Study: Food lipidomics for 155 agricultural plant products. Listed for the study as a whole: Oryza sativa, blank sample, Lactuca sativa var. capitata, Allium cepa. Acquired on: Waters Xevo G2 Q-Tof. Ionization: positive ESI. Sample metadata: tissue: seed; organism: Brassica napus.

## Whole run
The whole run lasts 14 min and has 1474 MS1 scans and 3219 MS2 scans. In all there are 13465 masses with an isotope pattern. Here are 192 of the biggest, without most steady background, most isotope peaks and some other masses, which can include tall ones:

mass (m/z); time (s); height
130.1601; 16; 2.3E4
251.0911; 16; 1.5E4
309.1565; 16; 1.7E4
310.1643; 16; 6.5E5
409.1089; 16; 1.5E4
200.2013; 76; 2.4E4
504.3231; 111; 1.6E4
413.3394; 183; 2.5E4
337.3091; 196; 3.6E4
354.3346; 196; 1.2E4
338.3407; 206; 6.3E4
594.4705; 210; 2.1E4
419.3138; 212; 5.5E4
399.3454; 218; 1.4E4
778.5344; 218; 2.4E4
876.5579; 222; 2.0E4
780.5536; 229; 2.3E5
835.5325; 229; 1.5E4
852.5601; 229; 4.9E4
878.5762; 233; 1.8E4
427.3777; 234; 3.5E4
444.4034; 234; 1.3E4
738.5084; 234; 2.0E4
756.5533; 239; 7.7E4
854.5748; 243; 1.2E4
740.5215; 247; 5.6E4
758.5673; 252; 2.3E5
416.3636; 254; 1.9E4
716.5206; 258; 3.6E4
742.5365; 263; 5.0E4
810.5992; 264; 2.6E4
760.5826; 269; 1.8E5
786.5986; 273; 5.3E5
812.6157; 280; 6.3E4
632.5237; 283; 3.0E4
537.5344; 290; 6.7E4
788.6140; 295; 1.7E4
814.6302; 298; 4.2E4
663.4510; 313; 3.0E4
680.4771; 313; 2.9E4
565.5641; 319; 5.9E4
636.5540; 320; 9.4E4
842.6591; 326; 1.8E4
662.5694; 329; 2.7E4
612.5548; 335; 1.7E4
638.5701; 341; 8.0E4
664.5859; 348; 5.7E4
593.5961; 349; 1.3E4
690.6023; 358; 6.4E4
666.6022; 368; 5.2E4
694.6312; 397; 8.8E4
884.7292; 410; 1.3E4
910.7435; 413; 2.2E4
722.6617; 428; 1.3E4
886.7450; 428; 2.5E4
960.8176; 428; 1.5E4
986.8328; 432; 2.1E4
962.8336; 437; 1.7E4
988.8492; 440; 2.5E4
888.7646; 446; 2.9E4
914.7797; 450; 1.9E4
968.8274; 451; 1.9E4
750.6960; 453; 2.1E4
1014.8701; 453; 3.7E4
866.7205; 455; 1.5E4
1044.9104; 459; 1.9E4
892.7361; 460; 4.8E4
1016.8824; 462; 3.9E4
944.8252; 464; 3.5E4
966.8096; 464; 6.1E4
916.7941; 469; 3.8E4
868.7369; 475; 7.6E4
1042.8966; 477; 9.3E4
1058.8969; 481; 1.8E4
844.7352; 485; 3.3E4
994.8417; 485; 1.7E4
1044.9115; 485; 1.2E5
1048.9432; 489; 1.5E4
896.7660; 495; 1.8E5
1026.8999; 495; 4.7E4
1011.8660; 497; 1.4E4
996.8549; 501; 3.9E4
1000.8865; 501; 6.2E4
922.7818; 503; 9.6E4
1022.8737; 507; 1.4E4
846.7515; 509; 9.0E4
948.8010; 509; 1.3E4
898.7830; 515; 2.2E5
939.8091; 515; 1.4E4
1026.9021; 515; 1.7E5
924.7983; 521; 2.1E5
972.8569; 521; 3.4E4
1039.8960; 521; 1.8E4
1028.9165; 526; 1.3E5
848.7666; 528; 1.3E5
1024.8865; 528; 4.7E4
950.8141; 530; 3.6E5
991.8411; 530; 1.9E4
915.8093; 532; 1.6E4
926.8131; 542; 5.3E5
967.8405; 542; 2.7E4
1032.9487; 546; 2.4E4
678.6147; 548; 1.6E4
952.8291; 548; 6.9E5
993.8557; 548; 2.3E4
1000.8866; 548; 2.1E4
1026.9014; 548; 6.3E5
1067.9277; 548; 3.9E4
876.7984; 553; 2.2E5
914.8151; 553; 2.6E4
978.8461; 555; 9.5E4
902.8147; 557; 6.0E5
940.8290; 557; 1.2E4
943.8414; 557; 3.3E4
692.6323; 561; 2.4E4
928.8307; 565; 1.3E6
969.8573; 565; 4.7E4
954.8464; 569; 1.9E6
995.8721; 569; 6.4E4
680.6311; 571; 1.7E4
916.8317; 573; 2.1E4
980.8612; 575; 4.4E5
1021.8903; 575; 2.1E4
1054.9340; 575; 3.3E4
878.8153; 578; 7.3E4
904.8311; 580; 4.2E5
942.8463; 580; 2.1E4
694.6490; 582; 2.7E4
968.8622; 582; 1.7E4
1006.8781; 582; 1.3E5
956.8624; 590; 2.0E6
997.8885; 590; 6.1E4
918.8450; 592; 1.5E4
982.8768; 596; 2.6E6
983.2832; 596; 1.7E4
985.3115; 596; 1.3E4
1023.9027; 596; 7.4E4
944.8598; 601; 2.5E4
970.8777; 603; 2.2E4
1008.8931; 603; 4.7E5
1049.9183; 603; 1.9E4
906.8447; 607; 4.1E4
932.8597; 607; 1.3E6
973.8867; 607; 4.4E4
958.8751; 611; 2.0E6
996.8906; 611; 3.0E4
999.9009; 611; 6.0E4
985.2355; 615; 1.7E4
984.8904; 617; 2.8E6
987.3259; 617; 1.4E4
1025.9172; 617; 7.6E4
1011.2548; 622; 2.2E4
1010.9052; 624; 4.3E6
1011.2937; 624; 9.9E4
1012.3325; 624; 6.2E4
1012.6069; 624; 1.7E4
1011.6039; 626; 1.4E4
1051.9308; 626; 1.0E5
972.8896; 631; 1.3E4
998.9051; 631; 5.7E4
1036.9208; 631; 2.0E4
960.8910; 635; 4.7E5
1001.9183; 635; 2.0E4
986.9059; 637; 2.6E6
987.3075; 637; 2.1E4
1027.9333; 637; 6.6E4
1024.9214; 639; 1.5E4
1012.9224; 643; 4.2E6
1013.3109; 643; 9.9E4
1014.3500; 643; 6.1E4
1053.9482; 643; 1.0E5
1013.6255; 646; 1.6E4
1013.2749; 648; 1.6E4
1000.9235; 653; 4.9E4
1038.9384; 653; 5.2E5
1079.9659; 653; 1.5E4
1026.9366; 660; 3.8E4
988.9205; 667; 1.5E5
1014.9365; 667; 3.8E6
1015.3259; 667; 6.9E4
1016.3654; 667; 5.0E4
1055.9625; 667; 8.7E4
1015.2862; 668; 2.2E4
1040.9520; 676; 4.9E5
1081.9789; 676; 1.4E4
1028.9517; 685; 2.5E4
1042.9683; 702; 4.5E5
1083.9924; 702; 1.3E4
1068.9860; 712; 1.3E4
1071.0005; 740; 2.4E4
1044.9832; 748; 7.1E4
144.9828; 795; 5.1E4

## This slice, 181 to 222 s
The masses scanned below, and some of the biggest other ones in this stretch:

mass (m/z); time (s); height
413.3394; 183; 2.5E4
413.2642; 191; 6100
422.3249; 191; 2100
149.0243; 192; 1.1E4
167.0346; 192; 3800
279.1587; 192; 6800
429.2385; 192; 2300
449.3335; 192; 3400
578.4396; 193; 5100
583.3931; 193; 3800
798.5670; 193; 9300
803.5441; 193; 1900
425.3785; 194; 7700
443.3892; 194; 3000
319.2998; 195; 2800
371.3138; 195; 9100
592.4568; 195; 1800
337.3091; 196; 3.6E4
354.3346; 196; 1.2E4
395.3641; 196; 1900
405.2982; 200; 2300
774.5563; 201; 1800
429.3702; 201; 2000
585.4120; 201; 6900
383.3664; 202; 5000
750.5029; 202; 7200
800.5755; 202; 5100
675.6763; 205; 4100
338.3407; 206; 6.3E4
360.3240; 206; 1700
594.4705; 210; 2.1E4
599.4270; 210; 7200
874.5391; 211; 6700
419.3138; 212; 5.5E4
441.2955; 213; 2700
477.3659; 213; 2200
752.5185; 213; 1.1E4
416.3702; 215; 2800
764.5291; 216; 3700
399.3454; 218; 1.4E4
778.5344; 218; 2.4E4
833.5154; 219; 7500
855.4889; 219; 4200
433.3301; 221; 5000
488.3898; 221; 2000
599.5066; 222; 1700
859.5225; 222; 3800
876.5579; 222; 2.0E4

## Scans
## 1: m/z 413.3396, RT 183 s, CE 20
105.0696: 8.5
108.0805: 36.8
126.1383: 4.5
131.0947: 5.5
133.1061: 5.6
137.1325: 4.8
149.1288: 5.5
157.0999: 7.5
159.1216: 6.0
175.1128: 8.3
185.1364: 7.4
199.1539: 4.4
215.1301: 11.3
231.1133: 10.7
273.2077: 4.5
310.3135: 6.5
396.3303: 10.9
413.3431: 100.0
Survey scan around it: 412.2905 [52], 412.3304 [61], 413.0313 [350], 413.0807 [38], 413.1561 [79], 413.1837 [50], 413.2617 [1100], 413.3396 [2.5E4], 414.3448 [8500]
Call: Best ion formula, uncertain: C28H45O2+. A better scan would help confirm this.

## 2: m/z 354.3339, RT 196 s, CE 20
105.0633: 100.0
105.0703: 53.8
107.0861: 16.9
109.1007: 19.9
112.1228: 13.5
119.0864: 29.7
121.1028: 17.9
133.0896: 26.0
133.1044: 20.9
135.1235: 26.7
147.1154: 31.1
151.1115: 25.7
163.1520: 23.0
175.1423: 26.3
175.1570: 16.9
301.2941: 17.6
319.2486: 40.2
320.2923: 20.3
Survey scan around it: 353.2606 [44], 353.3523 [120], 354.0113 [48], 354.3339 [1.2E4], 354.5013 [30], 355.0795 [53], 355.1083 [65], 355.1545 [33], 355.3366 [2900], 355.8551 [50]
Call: Best ion formula, uncertain: C22H44NO2+. Another ion of the same compound would help confirm this. Much of the strong signal is not assigned to this ion.

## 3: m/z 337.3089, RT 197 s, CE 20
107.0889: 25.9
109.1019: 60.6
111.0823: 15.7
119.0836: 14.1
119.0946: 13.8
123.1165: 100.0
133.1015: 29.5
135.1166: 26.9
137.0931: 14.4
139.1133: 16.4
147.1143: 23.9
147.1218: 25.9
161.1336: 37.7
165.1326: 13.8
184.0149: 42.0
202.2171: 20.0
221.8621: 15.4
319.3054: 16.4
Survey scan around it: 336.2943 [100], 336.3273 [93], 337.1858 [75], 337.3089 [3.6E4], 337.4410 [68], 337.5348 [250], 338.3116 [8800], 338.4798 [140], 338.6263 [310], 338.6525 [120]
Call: Best ion formula, uncertain: C22H41O2+. Much of the strong signal is not assigned to this ion.

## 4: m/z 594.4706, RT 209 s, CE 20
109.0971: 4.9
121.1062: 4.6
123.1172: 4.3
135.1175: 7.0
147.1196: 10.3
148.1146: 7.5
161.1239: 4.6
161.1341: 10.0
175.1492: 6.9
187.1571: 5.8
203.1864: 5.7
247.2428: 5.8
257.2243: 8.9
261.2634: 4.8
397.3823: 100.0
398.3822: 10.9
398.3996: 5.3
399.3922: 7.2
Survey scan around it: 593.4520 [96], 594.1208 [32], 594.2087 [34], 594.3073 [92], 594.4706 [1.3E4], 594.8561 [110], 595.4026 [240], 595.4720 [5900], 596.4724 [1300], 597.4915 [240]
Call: Tentatively Daucosterol, CCC(CCC(C)C1CCC2C3CC=C4CC(OC5OC(CO)C(O)C(O)C5O)CCC4(C)C3CCC12C)C(C)C or a related isomer (C35H60O6, [M+NH4]+). Confidence 0.58.
Peak assignments: m/z 123.1172 C9H15+ | m/z 135.1175 C10H15+ | m/z 175.1492 C13H19+ | m/z 247.2428 C18H31+ | m/z 397.3823 C29H49+ | m/z 398.3996 C25H52NO2+
Ranked candidates for C35H60O6 [M+NH4]+: 0.28 Daucosterol, CCC(CCC(C)C1CCC2C3CC=C4CC(OC5OC(CO)C(O)C(O)C5O)CCC4(C)C3CCC12C)C(C)C | 0.04 CCC(CCC(C)C1CCC2C3CC=C4CC(OC5C(O)C(O)OC(CO)C5O)CCC4(C)C3CCC12C)C(C)C | 0.04 CC(C)C(C)CCCC(C)C1CCC2C3CC=C4CC(OC5OC(CO)C(O)C(O)C5O)CCC4(C)C3CCC12C (in silico) | 0.04 CCC(CCC(C)C1CCC2C3CC=C4CC(OC5OC(O)C(O)C(O)C5CO)CCC4(C)C3CCC12C)C(C)C | 0.60 not listed

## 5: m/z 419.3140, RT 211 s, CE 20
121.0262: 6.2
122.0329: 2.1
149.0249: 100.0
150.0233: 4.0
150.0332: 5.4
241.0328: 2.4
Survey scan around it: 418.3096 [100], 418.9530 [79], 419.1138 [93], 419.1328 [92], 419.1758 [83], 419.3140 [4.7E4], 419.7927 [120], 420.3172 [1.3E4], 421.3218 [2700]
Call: The ion is C26H43O4+. A better scan would help confirm this. Much of the strong signal is not assigned to this ion.

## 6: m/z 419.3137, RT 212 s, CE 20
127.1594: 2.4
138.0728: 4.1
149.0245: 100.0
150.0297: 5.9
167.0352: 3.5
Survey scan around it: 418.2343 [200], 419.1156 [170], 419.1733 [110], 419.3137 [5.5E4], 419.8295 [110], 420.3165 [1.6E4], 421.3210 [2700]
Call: The ion is C26H43O4+. A better scan would help confirm this.

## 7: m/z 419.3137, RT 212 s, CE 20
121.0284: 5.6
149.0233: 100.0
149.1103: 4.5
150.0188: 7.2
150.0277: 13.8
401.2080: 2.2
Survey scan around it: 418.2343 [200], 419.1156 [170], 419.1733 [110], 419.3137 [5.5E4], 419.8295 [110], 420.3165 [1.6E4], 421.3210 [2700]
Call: Ion C26H43O4+, likely [M+H]+ of C26H42O4; structure open. Confidence 0.91. Class: Benzene and substituted derivatives. A better scan would help confirm this.
Peak assignments: m/z 121.0284 C7H5O2+ | m/z 149.0233 C8H5O3+

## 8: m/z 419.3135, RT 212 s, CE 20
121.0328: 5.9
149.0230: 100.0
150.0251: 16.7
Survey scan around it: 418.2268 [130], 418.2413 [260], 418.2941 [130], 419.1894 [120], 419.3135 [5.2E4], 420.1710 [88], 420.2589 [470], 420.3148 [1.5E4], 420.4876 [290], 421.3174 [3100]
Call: Ion C26H43O4+, likely [M+H]+ of C26H42O4; structure open. A better scan would help confirm this. Confidence 0.89.
Peak assignments: m/z 149.0230 C8H5O3+
Ranked candidates for C26H42O4 [M+H]+: 0.13 Diisononyl phthalate, CC(C)CCCCCCOC(=O)c1ccccc1C(=O)OCCCCCCC(C)C | 0.05 bis(2,3-dimethylheptan-2-yl) benzene-1,2-dicarboxylate, CCCCC(C)C(C)(C)OC(=O)c1ccccc1C(=O)OC(C)(C)C(C)CCCC | 0.03 2-(16-methylheptadecoxycarbonyl)benzoic acid, CC(C)CCCCCCCCCCCCCCCOC(=O)c1ccccc1C(=O)O | 0.79 not listed

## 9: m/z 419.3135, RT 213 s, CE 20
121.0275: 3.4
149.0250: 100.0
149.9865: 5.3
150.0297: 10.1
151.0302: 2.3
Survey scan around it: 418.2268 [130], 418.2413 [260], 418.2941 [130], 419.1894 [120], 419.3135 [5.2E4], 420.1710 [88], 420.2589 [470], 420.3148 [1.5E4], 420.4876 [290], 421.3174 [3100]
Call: The ion is C26H43O4+. A better scan would help confirm this. Much of the strong signal is not assigned to this ion.

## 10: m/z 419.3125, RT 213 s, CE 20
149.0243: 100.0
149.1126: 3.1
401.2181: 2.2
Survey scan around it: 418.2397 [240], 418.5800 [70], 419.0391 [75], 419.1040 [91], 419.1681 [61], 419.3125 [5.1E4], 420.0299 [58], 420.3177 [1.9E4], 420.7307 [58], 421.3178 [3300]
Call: Best ion formula, uncertain: C26H43O4+. Confidence 0.73.
Peak assignments: m/z 149.0243 C8H5O3+
Ranked candidates for C26H42O4 [M+H]+: 0.14 Diisononyl phthalate, CC(C)CCCCCCOC(=O)c1ccccc1C(=O)OCCCCCCC(C)C | 0.06 Dinonyl phthalate, CCCCCCCCCOC(=O)c1ccccc1C(=O)OCCCCCCCCC | 0.06 Octyl decyl phthalate, CCCCCCCCCCOC(=O)c1ccccc1C(=O)OCCCCCCCC | 0.74 not listed

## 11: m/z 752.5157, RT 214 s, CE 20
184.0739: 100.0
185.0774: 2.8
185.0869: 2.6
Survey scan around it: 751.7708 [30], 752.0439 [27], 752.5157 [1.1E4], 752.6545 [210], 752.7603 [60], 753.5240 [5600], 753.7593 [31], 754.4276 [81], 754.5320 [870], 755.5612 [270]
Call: Ion C42H75NO8P+, likely [M+H]+ of C42H74NO8P; structure open. Confidence 0.82. Class: Glycerophospholipids.
Peak assignments: m/z 184.0739 C5H15NO4P+

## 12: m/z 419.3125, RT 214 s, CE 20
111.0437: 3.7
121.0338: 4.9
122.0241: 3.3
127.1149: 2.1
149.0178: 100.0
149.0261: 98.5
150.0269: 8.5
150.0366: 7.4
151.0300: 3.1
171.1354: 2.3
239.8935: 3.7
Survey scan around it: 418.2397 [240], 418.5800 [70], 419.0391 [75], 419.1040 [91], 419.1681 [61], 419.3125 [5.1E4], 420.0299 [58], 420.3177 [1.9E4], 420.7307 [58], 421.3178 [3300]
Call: The ion is C26H43O4+. Much of the strong signal is not assigned to this ion.

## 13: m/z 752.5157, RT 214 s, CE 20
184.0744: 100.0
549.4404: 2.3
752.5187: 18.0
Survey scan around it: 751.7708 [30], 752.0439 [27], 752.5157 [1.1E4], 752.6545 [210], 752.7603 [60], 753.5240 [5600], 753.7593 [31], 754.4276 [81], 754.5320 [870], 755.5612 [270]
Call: Fragments are those of a phosphatidylcholine. Mass fits PC 34:5, C42H74NO8P, as [M+H]+.
Peak assignments: m/z 184.0744 C5H15NO4P+ | m/z 752.5187 precursor

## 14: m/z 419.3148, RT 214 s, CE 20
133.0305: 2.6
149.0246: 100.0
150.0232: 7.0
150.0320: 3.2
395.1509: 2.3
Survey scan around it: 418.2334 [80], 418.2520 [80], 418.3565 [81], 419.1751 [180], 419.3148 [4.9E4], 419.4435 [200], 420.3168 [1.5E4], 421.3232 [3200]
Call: The ion is C26H43O4+. A better scan would help confirm this.

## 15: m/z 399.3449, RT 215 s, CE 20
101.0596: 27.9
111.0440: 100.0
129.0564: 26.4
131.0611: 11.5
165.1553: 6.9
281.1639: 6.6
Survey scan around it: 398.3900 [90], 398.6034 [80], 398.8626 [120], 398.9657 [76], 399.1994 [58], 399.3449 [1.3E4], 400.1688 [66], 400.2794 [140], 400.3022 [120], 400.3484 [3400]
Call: Ion C24H47O4+, likely [M+H]+ of C24H46O4; structure open. Confidence 0.89.
Peak assignments: m/z 101.0596 C5H9O2+ | m/z 111.0440 C6H7O2+
Ranked candidates for C24H46O4 [M+H]+: 0.11 bis(7-methyloctyl) hexanedioate, CC(C)CCCCCCOC(=O)CCCCC(=O)OCCCCCCC(C)C | 0.04 bis(3,5,5-trimethylhexyl) hexanedioate, CC(CCOC(=O)CCCCC(=O)OCCC(C)CC(C)(C)C)CC(C)(C)C | 0.85 not listed

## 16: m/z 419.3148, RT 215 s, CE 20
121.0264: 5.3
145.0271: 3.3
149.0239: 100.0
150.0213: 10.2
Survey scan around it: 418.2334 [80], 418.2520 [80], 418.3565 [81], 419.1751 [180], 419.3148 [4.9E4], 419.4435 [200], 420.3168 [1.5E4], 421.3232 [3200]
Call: Ion C26H43O4+, likely [M+H]+ of C26H42O4; structure open. Confidence 0.97. Class: Benzene and substituted derivatives.
Peak assignments: m/z 149.0239 C8H5O3+

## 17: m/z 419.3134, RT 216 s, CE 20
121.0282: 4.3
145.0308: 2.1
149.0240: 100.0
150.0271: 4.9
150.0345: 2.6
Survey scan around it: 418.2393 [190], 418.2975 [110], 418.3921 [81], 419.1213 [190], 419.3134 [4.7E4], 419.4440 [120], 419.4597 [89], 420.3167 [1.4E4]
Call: Ion C26H43O4+, likely [M+H]+ of C26H42O4; structure open. Confidence 0.98.
Peak assignments: m/z 121.0282 C7H5O2+ | m/z 149.0240 C8H5O3+

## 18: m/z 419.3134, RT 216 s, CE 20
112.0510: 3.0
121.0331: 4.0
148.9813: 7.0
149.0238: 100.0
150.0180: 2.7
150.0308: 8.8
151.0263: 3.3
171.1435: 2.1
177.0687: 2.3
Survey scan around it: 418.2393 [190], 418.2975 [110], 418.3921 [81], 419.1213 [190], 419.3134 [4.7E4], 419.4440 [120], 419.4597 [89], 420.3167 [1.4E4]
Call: Ion C26H43O4+, likely [M+H]+ of C26H42O4; structure open. Confidence 0.91. Class: Benzene and substituted derivatives. A better scan would help confirm this.
Peak assignments: m/z 149.0238 C8H5O3+

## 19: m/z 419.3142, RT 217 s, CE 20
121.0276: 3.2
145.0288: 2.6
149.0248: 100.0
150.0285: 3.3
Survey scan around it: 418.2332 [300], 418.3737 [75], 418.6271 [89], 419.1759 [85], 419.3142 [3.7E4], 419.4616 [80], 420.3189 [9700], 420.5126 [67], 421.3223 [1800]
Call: The ion is C26H43O4+. A better scan would help confirm this.

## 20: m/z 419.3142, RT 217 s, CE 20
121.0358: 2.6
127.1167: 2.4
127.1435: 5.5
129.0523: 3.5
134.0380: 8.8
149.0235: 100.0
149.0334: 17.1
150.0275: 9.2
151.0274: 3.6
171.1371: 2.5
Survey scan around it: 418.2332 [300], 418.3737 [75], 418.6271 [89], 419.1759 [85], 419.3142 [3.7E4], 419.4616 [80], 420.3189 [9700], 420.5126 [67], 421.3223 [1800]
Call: Ion C26H43O4+, likely [M+H]+ of C26H42O4; structure open. A better scan would help confirm this. Confidence 0.91.
Peak assignments: m/z 149.0235 C8H5O3+

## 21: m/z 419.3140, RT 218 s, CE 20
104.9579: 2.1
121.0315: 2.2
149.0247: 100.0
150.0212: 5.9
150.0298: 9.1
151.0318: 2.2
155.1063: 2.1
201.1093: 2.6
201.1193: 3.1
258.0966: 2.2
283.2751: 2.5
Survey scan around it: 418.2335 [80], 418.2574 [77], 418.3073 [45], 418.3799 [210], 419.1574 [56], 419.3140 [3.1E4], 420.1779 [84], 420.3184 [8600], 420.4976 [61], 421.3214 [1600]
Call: The ion is C26H43O4+. A better scan would help confirm this.

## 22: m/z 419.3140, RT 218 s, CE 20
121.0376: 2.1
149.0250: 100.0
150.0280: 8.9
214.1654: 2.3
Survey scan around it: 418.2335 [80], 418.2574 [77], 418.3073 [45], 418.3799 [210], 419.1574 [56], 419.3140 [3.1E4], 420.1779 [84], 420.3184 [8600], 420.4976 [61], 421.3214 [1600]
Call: The ion is C26H43O4+. A better scan would help confirm this. Much of the strong signal is not assigned to this ion.

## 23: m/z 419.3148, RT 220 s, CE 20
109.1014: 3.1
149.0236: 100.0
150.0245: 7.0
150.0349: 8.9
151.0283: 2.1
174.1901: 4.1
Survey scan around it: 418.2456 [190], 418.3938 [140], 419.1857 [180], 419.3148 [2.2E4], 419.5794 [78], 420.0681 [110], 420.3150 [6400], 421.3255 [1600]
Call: Ion C26H43O4+, likely [M+H]+ of C26H42O4; structure open. Confidence 0.91. Class: Benzene and substituted derivatives. A better scan would help confirm this.
Peak assignments: m/z 149.0236 C8H5O3+

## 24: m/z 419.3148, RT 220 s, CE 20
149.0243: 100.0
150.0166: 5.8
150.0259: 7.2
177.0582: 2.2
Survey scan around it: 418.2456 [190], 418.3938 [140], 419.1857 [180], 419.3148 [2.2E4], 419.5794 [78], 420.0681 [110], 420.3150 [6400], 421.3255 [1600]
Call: Ion C26H43O4+, likely [M+H]+ of C26H42O4; structure open. A better scan would help confirm this. Confidence 0.91.
Peak assignments: m/z 149.0243 C8H5O3+

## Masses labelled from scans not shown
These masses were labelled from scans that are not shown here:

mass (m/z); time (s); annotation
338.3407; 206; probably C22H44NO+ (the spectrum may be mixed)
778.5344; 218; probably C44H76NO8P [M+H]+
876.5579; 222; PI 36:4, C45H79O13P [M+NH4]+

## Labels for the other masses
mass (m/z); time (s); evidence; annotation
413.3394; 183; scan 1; tentatively C28H45O2+
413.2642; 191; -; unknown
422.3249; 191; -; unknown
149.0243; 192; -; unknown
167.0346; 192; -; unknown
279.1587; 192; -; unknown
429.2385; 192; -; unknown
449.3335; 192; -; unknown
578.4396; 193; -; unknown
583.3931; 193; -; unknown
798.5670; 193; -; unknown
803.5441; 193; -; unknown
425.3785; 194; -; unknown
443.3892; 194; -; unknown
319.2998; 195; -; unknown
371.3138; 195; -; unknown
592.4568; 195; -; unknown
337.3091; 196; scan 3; tentatively C22H41O2+ (the spectrum may be mixed)
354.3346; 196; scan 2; tentatively C22H44NO2+ (the spectrum may be mixed)
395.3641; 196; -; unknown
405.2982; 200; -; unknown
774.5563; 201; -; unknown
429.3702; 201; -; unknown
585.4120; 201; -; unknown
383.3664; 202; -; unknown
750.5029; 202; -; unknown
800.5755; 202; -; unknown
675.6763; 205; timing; probably [2M+H]+ of the molecule that gives 338.3407 (C22H43NO)
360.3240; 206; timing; probably [M+Na]+ of the molecule that gives 338.3407 (C22H43NO)
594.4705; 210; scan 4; tentatively Daucosterol or an isomer, C35H60O6 [M+NH4]+
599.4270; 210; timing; probably [M+Na]+ of the molecule that gives 594.4705 (tentatively Daucosterol or an isomer)
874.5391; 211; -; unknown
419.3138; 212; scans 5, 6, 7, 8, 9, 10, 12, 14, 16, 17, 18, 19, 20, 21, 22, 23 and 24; probably C26H42O4 [M+H]+
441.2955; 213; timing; probably [M+Na]+ of the molecule that gives 419.3138 (C26H42O4)
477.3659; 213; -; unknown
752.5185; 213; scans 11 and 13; PC 34:5, C42H74NO8P [M+H]+
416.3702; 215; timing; probably [M+NH4]+ of the molecule that gives 399.3454 (C24H46O4)
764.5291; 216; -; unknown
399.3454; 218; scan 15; probably C24H46O4 [M+H]+
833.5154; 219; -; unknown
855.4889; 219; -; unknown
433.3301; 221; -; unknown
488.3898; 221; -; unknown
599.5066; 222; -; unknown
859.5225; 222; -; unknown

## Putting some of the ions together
- At 206 s, 3 masses probably come from one molecule, C22H43NO: 338.3407 [M+H]+, 360.3240 [M+Na]+ and 675.6763 [2M+H]+.
- At 210 s, 2 masses probably come from one molecule, tentatively Daucosterol or an isomer (C35H60O6): 594.4705 [M+NH4]+ and 599.4270 [M+Na]+.
- At 212 s, 2 masses probably come from one molecule, C26H42O4: 419.3138 [M+H]+ and 441.2955 [M+Na]+.
- At 218 s, 2 masses probably come from one molecule, C24H46O4: 399.3454 [M+H]+ and 416.3702 [M+NH4]+.